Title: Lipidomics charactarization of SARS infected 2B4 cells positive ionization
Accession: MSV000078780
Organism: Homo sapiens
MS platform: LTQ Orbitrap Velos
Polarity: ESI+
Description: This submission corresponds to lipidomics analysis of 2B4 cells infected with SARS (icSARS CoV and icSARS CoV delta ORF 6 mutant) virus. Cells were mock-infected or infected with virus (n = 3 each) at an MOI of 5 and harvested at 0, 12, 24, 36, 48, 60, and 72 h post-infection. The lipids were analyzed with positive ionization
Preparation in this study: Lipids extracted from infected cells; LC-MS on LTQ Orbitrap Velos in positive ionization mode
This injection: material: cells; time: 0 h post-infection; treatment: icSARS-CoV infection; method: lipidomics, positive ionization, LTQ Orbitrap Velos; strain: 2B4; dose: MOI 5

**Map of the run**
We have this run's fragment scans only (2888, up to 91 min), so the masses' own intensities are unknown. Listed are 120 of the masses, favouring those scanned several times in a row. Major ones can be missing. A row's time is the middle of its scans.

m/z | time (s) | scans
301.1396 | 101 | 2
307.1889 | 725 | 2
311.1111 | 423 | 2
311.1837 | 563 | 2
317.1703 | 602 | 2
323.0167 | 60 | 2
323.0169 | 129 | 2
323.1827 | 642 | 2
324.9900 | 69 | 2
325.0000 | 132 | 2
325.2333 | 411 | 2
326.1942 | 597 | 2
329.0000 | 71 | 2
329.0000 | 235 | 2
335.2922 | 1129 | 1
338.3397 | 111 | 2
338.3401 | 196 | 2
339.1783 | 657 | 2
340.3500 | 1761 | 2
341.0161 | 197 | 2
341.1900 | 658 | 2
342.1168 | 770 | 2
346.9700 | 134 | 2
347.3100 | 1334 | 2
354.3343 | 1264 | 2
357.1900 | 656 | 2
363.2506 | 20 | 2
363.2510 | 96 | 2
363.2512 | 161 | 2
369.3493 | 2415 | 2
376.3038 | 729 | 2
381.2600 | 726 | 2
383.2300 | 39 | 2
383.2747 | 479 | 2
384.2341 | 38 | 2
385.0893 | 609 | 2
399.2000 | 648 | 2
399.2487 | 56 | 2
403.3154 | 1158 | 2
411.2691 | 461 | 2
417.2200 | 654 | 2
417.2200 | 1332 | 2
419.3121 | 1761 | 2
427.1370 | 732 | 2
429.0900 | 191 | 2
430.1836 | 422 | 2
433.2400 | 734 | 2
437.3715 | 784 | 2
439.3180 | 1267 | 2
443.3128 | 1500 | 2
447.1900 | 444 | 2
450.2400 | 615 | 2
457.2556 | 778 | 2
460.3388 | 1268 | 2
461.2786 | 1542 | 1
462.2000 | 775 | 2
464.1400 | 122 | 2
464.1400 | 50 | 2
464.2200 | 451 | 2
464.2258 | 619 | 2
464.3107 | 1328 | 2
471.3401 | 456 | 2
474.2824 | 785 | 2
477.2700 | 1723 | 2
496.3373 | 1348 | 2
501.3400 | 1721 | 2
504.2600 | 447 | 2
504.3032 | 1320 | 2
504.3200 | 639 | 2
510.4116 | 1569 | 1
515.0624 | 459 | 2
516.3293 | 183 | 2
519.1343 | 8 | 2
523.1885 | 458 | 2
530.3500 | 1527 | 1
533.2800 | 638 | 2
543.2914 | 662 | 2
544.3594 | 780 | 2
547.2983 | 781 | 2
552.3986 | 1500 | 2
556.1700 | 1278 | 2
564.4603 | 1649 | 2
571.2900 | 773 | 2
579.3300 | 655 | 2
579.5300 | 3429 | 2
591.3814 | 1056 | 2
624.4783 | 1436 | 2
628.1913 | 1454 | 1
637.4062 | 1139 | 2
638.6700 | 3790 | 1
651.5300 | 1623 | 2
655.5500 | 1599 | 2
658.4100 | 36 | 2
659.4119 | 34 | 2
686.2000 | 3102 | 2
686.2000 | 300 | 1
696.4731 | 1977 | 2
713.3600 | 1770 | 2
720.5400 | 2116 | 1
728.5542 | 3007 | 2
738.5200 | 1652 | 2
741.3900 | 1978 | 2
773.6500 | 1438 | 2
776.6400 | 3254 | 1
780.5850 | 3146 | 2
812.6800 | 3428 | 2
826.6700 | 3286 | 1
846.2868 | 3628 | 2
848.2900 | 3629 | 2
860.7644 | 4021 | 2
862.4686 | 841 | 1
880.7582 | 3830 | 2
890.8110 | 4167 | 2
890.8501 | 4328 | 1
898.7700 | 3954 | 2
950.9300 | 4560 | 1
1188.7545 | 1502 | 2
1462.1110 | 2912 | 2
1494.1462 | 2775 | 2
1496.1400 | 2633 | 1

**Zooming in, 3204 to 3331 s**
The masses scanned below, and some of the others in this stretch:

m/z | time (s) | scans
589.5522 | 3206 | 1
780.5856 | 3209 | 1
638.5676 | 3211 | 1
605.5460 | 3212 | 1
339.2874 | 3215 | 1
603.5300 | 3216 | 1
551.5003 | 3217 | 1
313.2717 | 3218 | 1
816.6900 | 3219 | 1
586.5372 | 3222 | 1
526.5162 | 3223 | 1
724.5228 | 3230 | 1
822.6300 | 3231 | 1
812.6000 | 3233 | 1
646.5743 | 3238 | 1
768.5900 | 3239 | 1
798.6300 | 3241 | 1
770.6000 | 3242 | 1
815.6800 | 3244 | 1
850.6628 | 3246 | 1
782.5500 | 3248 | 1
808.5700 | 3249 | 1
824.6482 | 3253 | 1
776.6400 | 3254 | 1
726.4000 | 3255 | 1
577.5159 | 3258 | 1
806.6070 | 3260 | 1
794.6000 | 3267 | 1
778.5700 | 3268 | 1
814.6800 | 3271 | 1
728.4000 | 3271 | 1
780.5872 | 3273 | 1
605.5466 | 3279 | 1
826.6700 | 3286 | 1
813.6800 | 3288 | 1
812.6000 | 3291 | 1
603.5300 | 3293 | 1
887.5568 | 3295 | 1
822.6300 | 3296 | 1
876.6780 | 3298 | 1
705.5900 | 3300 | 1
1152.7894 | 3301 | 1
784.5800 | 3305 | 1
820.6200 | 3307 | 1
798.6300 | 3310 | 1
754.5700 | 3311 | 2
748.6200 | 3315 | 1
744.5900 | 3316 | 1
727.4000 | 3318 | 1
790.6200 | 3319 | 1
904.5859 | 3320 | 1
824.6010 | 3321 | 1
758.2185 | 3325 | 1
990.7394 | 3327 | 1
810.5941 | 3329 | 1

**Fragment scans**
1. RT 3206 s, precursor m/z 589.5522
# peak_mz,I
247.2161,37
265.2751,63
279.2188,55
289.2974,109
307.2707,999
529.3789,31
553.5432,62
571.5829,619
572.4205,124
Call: The ion is C39H73O3+. This scan alone may not settle the call. Much of the strong signal is not assigned to this ion.

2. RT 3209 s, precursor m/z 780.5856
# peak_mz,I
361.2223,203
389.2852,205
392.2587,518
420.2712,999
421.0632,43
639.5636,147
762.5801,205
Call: The ion is C45H83NO7P+. This scan alone may not settle the call.

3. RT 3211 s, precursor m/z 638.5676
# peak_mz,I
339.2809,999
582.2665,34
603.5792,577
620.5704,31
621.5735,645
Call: The ion is C39H76NO5+. This scan alone may not settle the call. Much of the strong signal is not assigned to this ion.

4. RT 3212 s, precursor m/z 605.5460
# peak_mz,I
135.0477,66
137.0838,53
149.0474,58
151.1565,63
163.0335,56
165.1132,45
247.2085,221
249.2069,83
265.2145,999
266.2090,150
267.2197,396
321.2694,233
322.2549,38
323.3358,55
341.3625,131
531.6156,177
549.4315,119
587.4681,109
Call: Best ion formula, uncertain: C39H73O4+.

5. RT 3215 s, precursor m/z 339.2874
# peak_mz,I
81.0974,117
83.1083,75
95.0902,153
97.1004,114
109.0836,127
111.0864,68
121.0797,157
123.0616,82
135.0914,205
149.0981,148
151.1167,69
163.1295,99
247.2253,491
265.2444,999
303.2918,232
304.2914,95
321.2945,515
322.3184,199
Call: Best ion formula, uncertain: C21H39O3+. This scan alone may not settle the call. Much of the strong signal is not assigned to this ion.

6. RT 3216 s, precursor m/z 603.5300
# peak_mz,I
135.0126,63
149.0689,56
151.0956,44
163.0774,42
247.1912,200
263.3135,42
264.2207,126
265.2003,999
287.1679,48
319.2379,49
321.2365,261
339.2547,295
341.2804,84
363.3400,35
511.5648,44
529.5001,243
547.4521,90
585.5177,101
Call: Best ion formula, uncertain: C39H71O4+. This scan alone may not settle the call.

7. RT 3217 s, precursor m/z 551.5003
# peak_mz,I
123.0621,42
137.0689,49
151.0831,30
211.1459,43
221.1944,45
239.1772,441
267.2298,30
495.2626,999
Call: The ion is C35H67O4+. This scan alone may not settle the call.

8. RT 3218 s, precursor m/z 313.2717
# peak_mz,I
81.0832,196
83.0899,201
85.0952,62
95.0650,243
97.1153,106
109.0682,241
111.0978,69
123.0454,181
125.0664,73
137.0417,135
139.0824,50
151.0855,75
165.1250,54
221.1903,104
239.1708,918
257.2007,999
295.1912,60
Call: Best ion formula, uncertain: C19H37O3+. This scan alone may not settle the call. Much of the strong signal is not assigned to this ion.

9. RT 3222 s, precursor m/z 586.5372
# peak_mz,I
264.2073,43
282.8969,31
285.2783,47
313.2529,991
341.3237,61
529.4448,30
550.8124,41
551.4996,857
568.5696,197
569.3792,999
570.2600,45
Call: Best ion formula, uncertain: C35H72NO5+. This scan alone may not settle the call.

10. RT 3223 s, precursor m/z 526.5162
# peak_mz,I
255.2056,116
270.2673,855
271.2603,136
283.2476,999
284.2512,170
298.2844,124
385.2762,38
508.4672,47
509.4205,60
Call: Best ion formula, uncertain: C33H68NO3+. This scan alone may not settle the call.

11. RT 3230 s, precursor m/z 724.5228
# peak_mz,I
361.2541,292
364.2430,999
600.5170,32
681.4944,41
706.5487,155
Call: Best ion formula, uncertain: C41H75NO7P+. This scan alone may not settle the call.

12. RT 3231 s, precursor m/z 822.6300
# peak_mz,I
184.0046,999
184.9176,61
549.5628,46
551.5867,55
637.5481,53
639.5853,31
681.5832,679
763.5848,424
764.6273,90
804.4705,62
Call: Best ion formula, uncertain: C48H89NO7P+. This scan alone may not settle the call.

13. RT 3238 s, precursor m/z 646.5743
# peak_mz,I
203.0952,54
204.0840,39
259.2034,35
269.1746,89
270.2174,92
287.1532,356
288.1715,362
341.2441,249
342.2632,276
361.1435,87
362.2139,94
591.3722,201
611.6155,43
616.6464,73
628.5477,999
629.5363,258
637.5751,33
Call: Best ion formula, uncertain: C41H76NO4+. This scan alone may not settle the call.

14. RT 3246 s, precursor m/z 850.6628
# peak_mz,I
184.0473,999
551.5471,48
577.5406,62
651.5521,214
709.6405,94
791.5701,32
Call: Best ion formula, uncertain: C50H93NO7P+. Much of the strong signal is not assigned to this ion.

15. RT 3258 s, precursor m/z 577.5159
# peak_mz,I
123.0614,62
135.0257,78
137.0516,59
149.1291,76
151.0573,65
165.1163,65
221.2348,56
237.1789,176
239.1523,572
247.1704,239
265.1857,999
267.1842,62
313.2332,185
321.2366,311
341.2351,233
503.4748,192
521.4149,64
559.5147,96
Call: The ion is C37H69O4+. This scan alone may not settle the call.

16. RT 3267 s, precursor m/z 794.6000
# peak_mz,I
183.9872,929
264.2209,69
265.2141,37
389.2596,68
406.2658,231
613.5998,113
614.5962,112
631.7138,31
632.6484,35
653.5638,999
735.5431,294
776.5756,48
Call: Best ion formula, uncertain: C46H85NO7P+. This scan alone may not settle the call.

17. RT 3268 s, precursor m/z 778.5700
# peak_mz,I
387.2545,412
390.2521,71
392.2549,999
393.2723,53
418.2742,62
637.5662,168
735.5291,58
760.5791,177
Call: A weak lead: PE 40:4, C45H82NO8P, [M+H-H2O]+. (p = 0.59).
Fragment ions: 387.2545: C27H33NO+•; 637.5662: C40H78O3P+; 735.5291: C43H76O7P+ (C2H5N lost)

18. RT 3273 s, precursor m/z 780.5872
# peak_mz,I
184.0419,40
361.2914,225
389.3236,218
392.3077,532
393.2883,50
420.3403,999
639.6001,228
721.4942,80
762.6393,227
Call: Best ion formula, uncertain: C45H83NO7P+. This scan alone may not settle the call.

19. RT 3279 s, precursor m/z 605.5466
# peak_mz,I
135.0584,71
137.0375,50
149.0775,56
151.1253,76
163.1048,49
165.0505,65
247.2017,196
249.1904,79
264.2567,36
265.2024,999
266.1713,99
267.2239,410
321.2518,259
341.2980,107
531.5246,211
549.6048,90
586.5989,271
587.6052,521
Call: The ion is C39H73O4+. This scan alone may not settle the call.

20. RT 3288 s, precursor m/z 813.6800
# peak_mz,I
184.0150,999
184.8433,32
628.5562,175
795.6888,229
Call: Best ion formula, uncertain: C47H94N2O6P+. (p = 0.63).
Fragment ions: 184.0150: C7H7NO3P+

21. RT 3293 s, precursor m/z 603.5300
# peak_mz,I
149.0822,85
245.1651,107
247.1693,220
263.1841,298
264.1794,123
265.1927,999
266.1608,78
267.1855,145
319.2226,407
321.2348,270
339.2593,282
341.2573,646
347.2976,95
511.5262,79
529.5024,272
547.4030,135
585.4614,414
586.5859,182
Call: Best ion formula, uncertain: C39H71O4+. This scan alone may not settle the call.

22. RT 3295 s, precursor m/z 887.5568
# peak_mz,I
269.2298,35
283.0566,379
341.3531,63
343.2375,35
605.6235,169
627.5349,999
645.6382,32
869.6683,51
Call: Best ion formula, uncertain: C47H84O13P+.

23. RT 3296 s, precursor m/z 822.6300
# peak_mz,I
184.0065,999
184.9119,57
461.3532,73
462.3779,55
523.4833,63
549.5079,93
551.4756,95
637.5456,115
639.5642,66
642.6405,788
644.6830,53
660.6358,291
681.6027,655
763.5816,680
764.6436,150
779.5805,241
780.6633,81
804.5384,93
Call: Best ion formula, uncertain: C48H89NO7P+.
Fragment ions: 523.4833: C37H63O+; 551.4756: C31H68O5P+; 681.6027: C45H79NO3+•; 763.5816: C45H82NO6P+•; 779.5805: C45H82NO7P+•

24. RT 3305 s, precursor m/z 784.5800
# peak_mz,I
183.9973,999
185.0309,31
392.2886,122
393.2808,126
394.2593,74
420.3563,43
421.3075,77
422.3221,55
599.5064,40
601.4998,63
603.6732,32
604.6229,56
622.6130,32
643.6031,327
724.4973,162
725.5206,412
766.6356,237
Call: Best ion formula, uncertain: C44H83NO8P+. Much of the strong signal is not assigned to this ion.

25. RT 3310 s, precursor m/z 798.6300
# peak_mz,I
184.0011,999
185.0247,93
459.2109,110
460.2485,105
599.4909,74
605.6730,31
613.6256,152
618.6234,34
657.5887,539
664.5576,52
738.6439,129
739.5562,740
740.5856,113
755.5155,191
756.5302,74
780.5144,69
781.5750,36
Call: Best ion formula, uncertain: C46H89NO7P+. This scan alone may not settle the call.

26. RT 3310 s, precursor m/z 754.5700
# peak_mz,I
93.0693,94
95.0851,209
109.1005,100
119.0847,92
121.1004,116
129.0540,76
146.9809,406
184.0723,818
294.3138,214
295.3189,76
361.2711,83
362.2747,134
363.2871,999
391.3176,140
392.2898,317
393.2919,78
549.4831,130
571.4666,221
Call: The ion is C43H81NO7P+. (p = 1.00). Class: Glycerophospholipids.
Fragment ions: 93.0693: C7H9+; 95.0851: C7H11+; 109.1005: C8H13+; 119.0847: C9H11+; 121.1004: C9H13+; 129.0540: C6H9O3+; 184.0723: C5H15NO4P+; 294.3138: C20H40N+; 361.2711: C23H37O3+; 363.2871: C23H39O3+; 391.3176: C25H43O3+; 392.2898: C20H43NO4P+; 549.4831: C35H65O4+

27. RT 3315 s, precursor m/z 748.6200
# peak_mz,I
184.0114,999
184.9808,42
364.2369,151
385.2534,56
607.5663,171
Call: A weak lead: PC O-34:0, C42H86NO7P, [M+H]+. This scan alone may not settle the call. (p = 0.67)

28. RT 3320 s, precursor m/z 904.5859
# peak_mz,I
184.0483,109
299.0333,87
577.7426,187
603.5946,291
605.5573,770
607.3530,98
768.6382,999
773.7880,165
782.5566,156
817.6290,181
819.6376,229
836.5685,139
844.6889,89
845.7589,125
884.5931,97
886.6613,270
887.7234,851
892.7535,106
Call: Best ion formula, uncertain: C47H87NO13P+. This scan alone may not settle the call.

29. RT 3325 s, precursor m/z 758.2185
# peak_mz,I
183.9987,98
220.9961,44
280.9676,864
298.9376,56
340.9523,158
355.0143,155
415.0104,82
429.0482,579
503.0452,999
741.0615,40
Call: Reads as siloxane background ion. This scan alone may not settle the call. (p = 0.93)

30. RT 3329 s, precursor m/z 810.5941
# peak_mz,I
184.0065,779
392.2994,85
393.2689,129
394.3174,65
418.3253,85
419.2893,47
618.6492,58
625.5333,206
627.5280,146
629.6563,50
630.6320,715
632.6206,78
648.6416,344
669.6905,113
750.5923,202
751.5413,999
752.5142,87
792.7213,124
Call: Best ion formula, uncertain: C46H85NO8P+. This scan alone may not settle the call.

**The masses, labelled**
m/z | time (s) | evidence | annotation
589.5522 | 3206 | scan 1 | probably C39H73O3+ (the spectrum may be mixed)
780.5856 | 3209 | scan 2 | probably C45H83NO7P+
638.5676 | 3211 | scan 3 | probably C39H76NO5+ (the spectrum may be mixed)
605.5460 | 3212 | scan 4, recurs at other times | tentatively C39H73O4+ (perhaps background, or a peak's tail)
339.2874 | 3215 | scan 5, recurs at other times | tentatively C21H39O3+ (the spectrum may be mixed) (perhaps background, or a peak's tail)
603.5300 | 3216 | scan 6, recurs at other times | tentatively C39H71O4+ (perhaps background, or a peak's tail)
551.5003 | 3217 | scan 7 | probably C35H67O4+
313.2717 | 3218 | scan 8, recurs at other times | tentatively C19H37O3+ (the spectrum may be mixed) (perhaps background, or a peak's tail)
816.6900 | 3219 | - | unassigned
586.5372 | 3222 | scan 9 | tentatively C35H72NO5+
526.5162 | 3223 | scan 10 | tentatively C33H68NO3+
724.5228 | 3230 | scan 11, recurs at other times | tentatively C41H75NO7P+ (perhaps background, or a peak's tail)
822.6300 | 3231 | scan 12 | tentatively C48H89NO7P+
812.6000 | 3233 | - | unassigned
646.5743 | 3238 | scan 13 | tentatively C41H76NO4+
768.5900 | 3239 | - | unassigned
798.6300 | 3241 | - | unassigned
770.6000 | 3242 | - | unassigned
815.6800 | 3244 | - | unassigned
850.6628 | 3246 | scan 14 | tentatively C50H93NO7P+ (the spectrum may be mixed)
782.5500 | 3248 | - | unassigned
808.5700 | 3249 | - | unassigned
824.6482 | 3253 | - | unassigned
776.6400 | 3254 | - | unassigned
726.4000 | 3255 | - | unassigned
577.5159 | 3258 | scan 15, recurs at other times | probably C37H69O4+ (perhaps background, or a peak's tail)
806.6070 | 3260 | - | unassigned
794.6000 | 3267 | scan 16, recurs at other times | tentatively C46H85NO7P+ (perhaps background, or a peak's tail)
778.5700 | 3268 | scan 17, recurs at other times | tentatively PE 40:4, C45H82NO8P [M+H-H2O]+ (perhaps background, or a peak's tail)
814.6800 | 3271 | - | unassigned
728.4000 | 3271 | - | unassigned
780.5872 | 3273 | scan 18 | tentatively C45H83NO7P+
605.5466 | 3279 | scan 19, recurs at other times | probably C39H73O4+ (perhaps background, or a peak's tail)
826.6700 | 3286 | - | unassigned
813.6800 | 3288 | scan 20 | tentatively C47H94N2O6P+
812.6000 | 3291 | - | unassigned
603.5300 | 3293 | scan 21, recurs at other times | tentatively C39H71O4+ (perhaps background, or a peak's tail)
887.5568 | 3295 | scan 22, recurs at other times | tentatively C47H84O13P+ (perhaps background, or a peak's tail)
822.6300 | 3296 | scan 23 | tentatively C48H89NO7P+
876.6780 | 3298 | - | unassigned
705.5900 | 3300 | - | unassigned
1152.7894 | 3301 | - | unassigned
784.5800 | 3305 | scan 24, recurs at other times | tentatively C44H83NO8P+ (the spectrum may be mixed) (perhaps background, or a peak's tail)
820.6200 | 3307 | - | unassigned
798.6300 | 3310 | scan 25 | tentatively C46H89NO7P+
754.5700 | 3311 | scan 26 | C43H81NO7P+
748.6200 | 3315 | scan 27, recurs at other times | tentatively PC O-34:0, C42H86NO7P [M+H]+ (perhaps background, or a peak's tail)
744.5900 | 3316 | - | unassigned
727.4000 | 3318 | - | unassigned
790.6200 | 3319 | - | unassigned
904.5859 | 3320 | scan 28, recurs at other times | tentatively C47H87NO13P+ (perhaps background, or a peak's tail)
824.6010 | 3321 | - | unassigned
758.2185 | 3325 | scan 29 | probably a siloxane background ion
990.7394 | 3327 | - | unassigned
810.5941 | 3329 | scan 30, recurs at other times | tentatively C46H85NO8P+ (perhaps background, or a peak's tail)